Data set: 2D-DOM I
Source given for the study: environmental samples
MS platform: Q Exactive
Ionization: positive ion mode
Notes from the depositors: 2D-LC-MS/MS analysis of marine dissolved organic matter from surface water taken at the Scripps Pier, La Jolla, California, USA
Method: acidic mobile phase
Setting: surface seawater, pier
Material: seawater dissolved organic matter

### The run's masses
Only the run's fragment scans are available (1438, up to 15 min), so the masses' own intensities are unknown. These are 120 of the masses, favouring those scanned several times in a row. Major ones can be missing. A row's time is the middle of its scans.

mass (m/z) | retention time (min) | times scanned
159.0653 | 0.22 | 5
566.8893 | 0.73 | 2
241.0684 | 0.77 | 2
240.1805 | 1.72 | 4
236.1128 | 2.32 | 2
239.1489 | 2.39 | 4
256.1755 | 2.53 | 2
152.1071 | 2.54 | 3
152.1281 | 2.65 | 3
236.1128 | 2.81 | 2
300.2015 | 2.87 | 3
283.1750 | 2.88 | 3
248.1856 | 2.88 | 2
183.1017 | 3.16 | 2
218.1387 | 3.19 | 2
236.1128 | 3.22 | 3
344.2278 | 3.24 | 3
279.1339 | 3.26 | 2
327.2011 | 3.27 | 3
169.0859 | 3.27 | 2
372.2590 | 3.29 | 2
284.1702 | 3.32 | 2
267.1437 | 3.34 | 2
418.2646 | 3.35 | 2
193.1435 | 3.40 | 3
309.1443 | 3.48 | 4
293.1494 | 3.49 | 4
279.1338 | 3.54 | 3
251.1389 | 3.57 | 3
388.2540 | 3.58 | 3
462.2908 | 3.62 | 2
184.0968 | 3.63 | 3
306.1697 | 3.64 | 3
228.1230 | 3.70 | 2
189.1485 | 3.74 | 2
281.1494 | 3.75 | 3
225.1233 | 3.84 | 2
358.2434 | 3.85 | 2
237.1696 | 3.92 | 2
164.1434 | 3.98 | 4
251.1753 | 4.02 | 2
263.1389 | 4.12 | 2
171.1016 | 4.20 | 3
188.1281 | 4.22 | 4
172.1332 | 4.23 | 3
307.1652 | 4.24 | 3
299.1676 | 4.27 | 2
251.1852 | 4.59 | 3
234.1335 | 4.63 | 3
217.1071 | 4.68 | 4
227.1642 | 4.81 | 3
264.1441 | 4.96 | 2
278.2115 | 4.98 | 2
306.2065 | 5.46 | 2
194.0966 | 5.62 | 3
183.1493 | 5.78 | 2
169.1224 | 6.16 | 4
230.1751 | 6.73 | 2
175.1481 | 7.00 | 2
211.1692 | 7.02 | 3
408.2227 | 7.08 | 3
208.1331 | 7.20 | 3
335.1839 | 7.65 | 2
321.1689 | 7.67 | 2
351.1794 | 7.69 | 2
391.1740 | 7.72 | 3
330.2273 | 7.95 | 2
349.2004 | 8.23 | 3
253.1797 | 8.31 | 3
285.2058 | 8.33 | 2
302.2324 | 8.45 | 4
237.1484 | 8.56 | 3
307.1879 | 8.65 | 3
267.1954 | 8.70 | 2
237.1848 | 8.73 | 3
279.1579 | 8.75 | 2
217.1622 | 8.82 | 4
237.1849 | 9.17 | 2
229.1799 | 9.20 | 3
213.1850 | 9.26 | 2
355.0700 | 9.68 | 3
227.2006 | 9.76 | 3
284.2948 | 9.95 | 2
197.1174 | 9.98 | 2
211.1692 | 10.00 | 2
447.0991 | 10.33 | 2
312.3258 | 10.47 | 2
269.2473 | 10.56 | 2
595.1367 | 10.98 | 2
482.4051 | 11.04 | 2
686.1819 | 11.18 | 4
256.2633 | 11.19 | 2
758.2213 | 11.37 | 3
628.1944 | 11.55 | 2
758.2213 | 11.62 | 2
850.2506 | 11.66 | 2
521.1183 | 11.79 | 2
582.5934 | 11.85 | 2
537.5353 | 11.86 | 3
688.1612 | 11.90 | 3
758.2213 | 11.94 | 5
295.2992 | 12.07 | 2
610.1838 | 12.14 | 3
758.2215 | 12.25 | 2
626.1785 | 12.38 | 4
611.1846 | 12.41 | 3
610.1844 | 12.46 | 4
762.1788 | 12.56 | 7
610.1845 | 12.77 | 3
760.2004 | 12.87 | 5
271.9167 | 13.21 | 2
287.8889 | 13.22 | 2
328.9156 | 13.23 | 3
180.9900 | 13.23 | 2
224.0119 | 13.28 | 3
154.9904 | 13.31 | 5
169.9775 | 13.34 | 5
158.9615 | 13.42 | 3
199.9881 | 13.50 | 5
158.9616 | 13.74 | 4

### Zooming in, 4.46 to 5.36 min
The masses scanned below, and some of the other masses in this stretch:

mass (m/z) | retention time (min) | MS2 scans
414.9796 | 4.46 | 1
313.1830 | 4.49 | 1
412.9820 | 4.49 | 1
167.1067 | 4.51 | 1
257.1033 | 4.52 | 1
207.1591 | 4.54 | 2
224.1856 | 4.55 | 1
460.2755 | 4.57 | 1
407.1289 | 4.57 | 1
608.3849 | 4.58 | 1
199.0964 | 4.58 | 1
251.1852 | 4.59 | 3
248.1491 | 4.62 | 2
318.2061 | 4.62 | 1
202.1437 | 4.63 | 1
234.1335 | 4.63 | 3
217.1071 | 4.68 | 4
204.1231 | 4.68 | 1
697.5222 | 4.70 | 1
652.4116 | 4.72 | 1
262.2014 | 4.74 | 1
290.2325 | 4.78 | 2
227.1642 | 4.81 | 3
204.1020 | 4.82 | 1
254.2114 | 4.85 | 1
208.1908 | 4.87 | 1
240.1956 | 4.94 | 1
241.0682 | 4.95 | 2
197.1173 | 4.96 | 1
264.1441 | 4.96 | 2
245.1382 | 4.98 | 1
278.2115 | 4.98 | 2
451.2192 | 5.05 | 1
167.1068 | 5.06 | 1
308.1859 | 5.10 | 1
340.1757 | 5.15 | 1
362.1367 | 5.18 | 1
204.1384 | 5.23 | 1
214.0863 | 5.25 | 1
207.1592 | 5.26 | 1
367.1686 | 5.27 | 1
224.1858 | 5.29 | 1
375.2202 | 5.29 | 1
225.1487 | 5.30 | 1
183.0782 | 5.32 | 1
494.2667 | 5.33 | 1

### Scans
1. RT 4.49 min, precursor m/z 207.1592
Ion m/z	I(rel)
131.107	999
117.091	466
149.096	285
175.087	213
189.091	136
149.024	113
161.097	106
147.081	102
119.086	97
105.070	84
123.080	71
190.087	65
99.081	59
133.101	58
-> Assigned ions: 131.107 C7H15O2+, 123.080 C8H11O+, 119.086 C9H11+, 117.091 C6H13O2+, 105.070 C8H9+, 99.081 C6H11O+. C10H23O4+; most likely C10H22O4 as [M+H]+. No structure assigned. Confidence 0.95.
Ranked candidates for C10H22O4 [M+H]+:
  COCC(C)OCC(C)OCC(C)O, p=0.16
  3-[3-(3-methoxypropoxy)propoxy]propan-1-ol, COCCCOCCCOCCCO, p=0.04
  none of these, p=0.80

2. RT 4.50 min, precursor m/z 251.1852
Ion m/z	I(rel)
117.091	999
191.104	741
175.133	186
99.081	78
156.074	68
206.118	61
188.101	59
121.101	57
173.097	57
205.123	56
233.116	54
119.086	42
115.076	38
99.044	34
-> Small ions: 117.091 C6H13O2+.

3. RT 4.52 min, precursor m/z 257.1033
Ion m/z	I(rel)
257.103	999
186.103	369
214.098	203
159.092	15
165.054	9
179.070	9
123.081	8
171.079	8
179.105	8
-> Mass differences fit HNCO to 214.098. Likely Lumiflavin, Cc1cc2nc3c(O)nc(=O)nc-3n(C)c2cc1C (C13H12N4O2, [M+H]+). Confidence 0.81. Class: Pteridines and derivatives.
Ranked candidates for C13H12N4O2 [M+H]+:
  Lumiflavin, Cc1cc2nc3c(O)nc(=O)nc-3n(C)c2cc1C, p=0.81
  none of these, p=0.19

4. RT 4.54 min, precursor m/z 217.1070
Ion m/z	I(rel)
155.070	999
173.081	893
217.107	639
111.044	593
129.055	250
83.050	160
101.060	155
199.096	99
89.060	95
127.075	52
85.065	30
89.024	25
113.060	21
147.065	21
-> Fragments: 173.081 C8H13O4+, 155.070 C8H11O3+. Composition C10H17O5+; not identified further. Confidence 0.99.

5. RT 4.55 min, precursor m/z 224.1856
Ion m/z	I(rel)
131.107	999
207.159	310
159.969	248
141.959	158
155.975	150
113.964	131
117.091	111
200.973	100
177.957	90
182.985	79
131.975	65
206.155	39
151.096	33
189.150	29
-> Appears at about the same time as scan 1, and together they fit one molecule, C10H22O4, as [M+H]+ there and [M+NH4]+ here. That would make the ion C10H26NO4+.
Ranked candidates for C10H22O4 [M+NH4]+:
  COCC(C)OCC(C)OCC(C)O, p=0.14
  3-[3-(3-methoxypropoxy)propoxy]propan-1-ol, COCCCOCCCOCCCO, p=0.05
  none of these, p=0.81

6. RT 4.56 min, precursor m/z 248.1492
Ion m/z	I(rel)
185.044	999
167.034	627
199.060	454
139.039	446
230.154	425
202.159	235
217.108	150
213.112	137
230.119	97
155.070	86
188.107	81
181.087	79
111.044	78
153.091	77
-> Mass differences fit CH5N to 217.108, H2O + NH3 to 213.112. Ion formula probably C11H22NO5+. A better scan would help confirm this. Some main peaks are unassigned, so the spectrum may be mixed.

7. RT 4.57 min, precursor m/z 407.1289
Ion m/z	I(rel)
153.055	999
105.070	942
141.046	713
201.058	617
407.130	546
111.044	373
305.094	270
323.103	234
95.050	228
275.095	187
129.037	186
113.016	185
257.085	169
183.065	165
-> Probably not a sample metabolite as such: calcium adduct ion, CaC15H29NO7S+. Confidence 0.52.

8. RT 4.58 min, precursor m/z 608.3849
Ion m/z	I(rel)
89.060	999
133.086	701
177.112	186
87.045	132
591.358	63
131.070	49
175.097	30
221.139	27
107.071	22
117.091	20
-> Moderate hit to HO-PEG13-OH, OCCOCCOCCOCCOCCOCCOCCOCCOCCOCCOCCOCCOCCO; C26H54O14 as [M+NH4]+. The formula is firmer than the structure.

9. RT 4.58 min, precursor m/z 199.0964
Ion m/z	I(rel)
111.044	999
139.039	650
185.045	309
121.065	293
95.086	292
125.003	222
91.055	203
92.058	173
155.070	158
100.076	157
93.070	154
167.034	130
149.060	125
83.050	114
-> Composition C10H15O4+; not identified further. Confidence 1.00.

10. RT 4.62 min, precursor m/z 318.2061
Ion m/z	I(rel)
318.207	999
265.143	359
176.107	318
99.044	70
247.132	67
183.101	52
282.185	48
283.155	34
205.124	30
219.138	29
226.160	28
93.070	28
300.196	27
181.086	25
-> Mass differences fit 2 H2O to 282.185. Fragment formulas: 205.124 C13H17O2+, 183.101 C10H15O3+, 176.107 C11H14NO+, 99.044 C5H7O2+. Ion formula probably C19H28NO3+.

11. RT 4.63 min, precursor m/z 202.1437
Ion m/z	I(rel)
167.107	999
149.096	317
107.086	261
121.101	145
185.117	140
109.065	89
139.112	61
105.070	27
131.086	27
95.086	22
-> C10H20NO3+; most likely C10H16O3 as [M+NH4]+. No structure assigned. Confidence 0.99. Class: Lactones.
Ranked candidates for C10H16O3 [M+NH4]+:
  CC(=O)CCCCC1CCC(=O)O1 (in silico), p=0.17
  CC(=O)CCC1CC(=O)OC1(C)C, p=0.03
  6,6-dimethyl-5-(2-oxopropyl)oxan-2-one, CC(=O)CC1CCC(=O)OC1(C)C, p=0.03
  none of these, p=0.77

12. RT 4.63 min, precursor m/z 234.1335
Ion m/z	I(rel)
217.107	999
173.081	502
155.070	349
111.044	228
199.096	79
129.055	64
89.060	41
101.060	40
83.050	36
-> Composition C10H20NO5+; not identified further. Confidence 1.00.

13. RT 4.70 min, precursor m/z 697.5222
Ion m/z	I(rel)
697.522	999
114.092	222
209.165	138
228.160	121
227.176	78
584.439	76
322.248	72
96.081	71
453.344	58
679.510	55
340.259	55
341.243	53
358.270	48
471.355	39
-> Likely NCCCCCC(=O)NCCCCCC(=O)NCCCCCC(=O)NCCCCCC(=O)NCCCCCC(=O)NCCCCCC(=O)O (C36H68N6O7, [M+H]+). Confidence 0.79.
Ranked candidates for C36H68N6O7 [M+H]+:
  NCCCCCC(=O)NCCCCCC(=O)NCCCCCC(=O)NCCCCCC(=O)NCCCCCC(=O)NCCCCCC(=O)O, p=0.79
  none of these, p=0.21

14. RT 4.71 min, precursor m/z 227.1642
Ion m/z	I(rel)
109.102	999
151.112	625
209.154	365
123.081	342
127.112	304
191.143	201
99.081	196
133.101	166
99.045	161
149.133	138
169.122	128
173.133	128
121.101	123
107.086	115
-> Assigned product ions: 209.154 C13H21O2+, 151.112 C10H15O+, 123.081 C8H11O+, 109.102 C8H13+. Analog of 7-methylidene-10-oxo-4-propan-2-ylundec-5-enoic acid (C=C(C=CC(CCC(=O)O)C(C)C)CCC(C)=O); mass difference -26.0157, -C2H2. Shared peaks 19, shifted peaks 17. That gives C13H22O3 ([M+H]+). The formula is firmer than the structure.

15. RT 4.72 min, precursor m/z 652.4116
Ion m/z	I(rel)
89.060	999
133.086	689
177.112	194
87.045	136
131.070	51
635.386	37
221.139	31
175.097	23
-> Level 3: C28H58O15 | [M+NH4]+ | HO-PEG14-OH or isomer | OCCOCCOCCOCCOCCOCCOCCOCCOCCOCCOCCOCCOCCOCCO

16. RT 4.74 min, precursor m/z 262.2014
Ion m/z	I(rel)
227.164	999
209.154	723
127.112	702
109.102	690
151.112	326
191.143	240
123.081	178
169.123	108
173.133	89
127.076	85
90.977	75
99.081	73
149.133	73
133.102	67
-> Assigned ions: 227.164 C13H23O3+, 209.154 C13H21O2+, 127.112 C8H15O+. C13H28NO4+; most likely C13H24O4 as [M+NH4]+. No structure assigned. Confidence 0.98.
Ranked candidates for C13H24O4 [M+NH4]+:
  CC(=O)CCC(O)C1(C)CCC(C(C)(C)O)O1, p=0.11
  none of these, p=0.89

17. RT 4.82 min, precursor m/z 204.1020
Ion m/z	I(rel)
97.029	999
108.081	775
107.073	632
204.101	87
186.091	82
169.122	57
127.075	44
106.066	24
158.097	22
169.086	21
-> Composition C12H14NO2+; not identified further. Confidence 1.00.

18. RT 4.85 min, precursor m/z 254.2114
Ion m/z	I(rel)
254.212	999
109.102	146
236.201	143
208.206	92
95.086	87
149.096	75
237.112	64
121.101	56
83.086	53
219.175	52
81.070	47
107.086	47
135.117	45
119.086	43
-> Assigned product ions: 236.201 C15H26NO+, 109.102 C8H13+. Composition C15H28NO2+; not identified further. Confidence 1.00.

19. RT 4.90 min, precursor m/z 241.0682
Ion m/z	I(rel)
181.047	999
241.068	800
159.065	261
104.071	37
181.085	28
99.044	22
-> [M+Na]+ of C9H14O6: triacetin, CC(=O)OCC(COC(C)=O)OC(C)=O. Confidence 0.92. Class: Glycerolipids.
Ranked candidates for C9H14O6 [M+Na]+:
  triacetin, CC(=O)OCC(COC(C)=O)OC(C)=O, p=0.92
  none of these, p=0.08

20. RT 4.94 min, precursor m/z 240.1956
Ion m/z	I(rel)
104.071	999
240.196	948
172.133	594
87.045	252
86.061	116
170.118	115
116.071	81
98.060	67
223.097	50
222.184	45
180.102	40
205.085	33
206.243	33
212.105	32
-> Assigned ions: 172.133 C9H18NO2+, 170.118 C9H16NO2+, 116.071 C5H10NO2+, 104.071 C4H10NO2+, 87.045 C4H7O2+, 86.061 C4H8NO+. C14H26NO2+; most likely C14H25NO2 as [M+H]+. No structure assigned. Confidence 0.91.
Ranked candidates for C14H25NO2 [M+H]+:
  CC(C)=CCN(CC=C(C)C)CCCC(=O)O (in silico), p=0.11
  none of these, p=0.89

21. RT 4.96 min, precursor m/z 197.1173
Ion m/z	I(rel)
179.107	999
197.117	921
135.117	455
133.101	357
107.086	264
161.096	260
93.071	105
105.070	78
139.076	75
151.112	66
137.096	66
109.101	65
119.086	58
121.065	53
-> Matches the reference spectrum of Loliolide. Formula C11H16O3, ion [M+H]+, structure CC1(C)CC(O)CC2(C)OC(=O)C=C12.

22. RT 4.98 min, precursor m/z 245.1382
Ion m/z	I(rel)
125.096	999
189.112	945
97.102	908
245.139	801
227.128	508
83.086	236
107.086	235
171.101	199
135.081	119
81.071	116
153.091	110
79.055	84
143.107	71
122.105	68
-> Composition C12H21O5+; not identified further. Confidence 0.98.

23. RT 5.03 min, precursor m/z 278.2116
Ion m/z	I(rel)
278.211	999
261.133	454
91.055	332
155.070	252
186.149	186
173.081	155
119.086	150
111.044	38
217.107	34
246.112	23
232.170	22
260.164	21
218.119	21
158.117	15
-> Assigned product ions: 232.170 C15H22NO+, 186.149 C10H20NO2+, 119.086 C9H11+, 111.044 C6H7O2+, 91.055 C7H7+. Ion formula probably C17H28NO2+.

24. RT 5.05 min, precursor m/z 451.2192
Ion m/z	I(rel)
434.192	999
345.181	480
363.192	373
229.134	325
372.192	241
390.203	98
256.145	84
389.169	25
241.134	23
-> Ion formula probably C21H31N4O7+. Confidence 0.55.

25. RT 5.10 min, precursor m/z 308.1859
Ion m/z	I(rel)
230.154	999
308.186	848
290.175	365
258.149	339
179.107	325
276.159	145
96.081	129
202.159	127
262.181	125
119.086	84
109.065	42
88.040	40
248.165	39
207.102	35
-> C17H26NO4+; most likely C17H25NO4 as [M+H]+. No structure assigned. Confidence 0.84.

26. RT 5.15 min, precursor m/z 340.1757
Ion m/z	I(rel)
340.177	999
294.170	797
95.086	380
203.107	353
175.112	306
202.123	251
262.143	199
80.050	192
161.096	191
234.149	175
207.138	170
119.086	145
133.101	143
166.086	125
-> Peaks explained: 294.170 C16H24NO4+, 203.107 C13H15O2+, 202.123 C13H16NO+, 175.112 C12H15O+, 95.086 C7H11+, 80.050 C5H6N+. C17H26NO6+; most likely C17H25NO6 as [M+H]+. No structure assigned. Confidence 0.97. Class: Carboxylic acids and derivatives.

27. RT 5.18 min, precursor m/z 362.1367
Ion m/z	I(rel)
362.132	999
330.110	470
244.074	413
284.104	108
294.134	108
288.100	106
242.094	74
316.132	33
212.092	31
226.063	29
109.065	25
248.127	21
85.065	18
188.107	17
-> Small ions: 109.065 C7H9O+. Candidate ion formulas, none certain: C16H25ClNO6+, score 0.14.

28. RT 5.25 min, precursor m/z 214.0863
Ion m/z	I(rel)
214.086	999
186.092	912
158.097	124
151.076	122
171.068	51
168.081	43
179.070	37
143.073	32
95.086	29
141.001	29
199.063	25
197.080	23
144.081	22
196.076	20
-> Peaks explained: 186.092 C12H12NO+, 168.081 C12H10N+, 158.097 C11H12N+. Composition C13H12NO2+; not identified further. Confidence 1.00.

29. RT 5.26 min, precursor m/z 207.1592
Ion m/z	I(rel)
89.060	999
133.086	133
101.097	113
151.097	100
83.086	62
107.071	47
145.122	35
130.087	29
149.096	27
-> Composition C10H23O4+; not identified further. Confidence 1.00. Class: Organooxygen compounds.

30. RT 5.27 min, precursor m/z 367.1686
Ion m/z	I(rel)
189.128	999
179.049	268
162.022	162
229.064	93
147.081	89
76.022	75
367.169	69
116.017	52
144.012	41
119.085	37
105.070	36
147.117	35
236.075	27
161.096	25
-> Assigned product ions: 229.064 C9H13N2O3S+, 189.128 C13H17O+, 179.049 C5H11N2O3S+, 162.022 C5H8NO3S+. C18H27N2O4S+; most likely C18H26N2O4S as [M+H]+. No structure assigned. Confidence 0.82.

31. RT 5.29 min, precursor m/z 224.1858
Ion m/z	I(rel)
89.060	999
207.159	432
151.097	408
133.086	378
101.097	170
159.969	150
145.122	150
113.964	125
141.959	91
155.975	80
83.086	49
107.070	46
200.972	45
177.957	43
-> [M+NH4]+ of C10H22O4: Triethylene glycol monobutyl ether, CCCCOCCOCCOCCO. Confidence 0.98. Class: Organooxygen compounds.
Ranked candidates for C10H22O4 [M+NH4]+:
  Triethylene glycol monobutyl ether, CCCCOCCOCCOCCO, p=0.98
  none of these, p=0.02

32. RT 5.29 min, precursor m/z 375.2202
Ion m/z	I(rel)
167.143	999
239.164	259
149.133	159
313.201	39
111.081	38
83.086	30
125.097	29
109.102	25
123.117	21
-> Small ions: 167.143 C11H19O+, 149.133 C11H17+. Candidate ion formulas, none certain: C19H35O5S+, score 0.42.

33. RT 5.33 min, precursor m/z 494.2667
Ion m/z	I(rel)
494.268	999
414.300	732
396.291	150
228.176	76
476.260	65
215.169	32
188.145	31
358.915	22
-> Mass differences fit HPO3 to 414.300, H3PO4 to 396.291.

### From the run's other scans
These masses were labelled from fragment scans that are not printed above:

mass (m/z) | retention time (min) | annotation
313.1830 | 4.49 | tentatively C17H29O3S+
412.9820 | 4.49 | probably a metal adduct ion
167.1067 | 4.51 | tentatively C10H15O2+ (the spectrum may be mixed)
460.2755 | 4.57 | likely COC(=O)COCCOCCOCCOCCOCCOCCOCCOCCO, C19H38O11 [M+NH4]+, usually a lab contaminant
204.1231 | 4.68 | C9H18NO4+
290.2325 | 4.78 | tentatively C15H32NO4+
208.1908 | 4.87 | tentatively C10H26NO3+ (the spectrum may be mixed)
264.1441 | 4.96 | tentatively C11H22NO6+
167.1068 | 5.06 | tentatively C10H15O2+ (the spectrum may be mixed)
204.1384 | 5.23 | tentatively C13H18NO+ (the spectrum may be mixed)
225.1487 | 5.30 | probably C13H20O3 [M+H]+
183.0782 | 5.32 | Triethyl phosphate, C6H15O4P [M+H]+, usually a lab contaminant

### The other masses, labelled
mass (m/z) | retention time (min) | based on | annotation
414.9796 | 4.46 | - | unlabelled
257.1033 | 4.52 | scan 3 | likely Lumiflavin, C13H12N4O2 [M+H]+
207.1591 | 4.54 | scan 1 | probably C10H22O4 [M+H]+
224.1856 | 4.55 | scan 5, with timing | probably [M+NH4]+ of the molecule that gives 207.1591 (C10H22O4)
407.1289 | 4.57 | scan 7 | probably a calcium adduct ion
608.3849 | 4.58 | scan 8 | tentatively HO-PEG13-OH or an isomer, C26H54O14 [M+NH4]+, usually a lab contaminant
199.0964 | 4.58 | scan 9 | C10H15O4+
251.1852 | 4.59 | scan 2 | unlabelled
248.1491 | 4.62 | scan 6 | tentatively C11H22NO5+ (the spectrum may be mixed)
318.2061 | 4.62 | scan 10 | tentatively C19H28NO3+
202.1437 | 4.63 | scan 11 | probably C10H16O3 [M+NH4]+
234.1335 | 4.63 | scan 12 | C10H20NO5+
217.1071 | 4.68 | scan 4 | C10H17O5+
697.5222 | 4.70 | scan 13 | likely NCCCCCC(=O)NCCCCCC(=O)NCCCCCC(=O)NCCCCCC(=O)NCCCCCC(=O)NCCCCCC(=O)O, C36H68N6O7 [M+H]+, usually a lab contaminant
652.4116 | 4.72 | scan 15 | tentatively HO-PEG14-OH or an isomer, C28H58O15 [M+NH4]+, usually a lab contaminant
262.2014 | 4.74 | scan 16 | probably C13H24O4 [M+NH4]+
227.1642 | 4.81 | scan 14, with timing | probably [M+H-H2O]+ of the molecule that gives 262.2014 (C13H24O4)
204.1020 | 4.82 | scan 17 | C12H14NO2+
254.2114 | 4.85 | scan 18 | C15H28NO2+
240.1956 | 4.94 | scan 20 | probably C14H25NO2 [M+H]+
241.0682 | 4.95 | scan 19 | triacetin, C9H14O6 [M+Na]+
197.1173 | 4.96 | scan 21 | putatively Loliolide, C11H16O3 [M+H]+
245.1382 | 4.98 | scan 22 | C12H21O5+
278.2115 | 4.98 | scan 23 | tentatively C17H28NO2+
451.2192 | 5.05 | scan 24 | tentatively C21H31N4O7+
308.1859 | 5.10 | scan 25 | probably C17H25NO4 [M+H]+
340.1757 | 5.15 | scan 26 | probably C17H25NO6 [M+H]+
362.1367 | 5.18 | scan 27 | unlabelled
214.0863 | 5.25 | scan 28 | C13H12NO2+
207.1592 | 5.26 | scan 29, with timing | probably [M+H]+ of the molecule that gives 224.1858 (Triethylene glycol monobutyl ether), usually a lab contaminant
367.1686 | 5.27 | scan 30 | probably C18H26N2O4S [M+H]+
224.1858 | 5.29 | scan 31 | Triethylene glycol monobutyl ether, C10H22O4 [M+NH4]+, usually a lab contaminant
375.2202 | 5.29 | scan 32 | unlabelled
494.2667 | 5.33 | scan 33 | unlabelled

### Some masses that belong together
- At 4.54 min, 2 masses probably come from one molecule, C10H22O4: 207.1591 [M+H]+ and 224.1856 [M+NH4]+.
- At 4.74 min, 2 masses probably come from one molecule, C13H24O4: 262.2014 [M+NH4]+ and 227.1642 [M+H-H2O]+.
- At 5.29 min, 2 masses probably come from one molecule, Triethylene glycol monobutyl ether (C10H22O4), usually a lab contaminant: 224.1858 [M+NH4]+ and 207.1592 [M+H]+.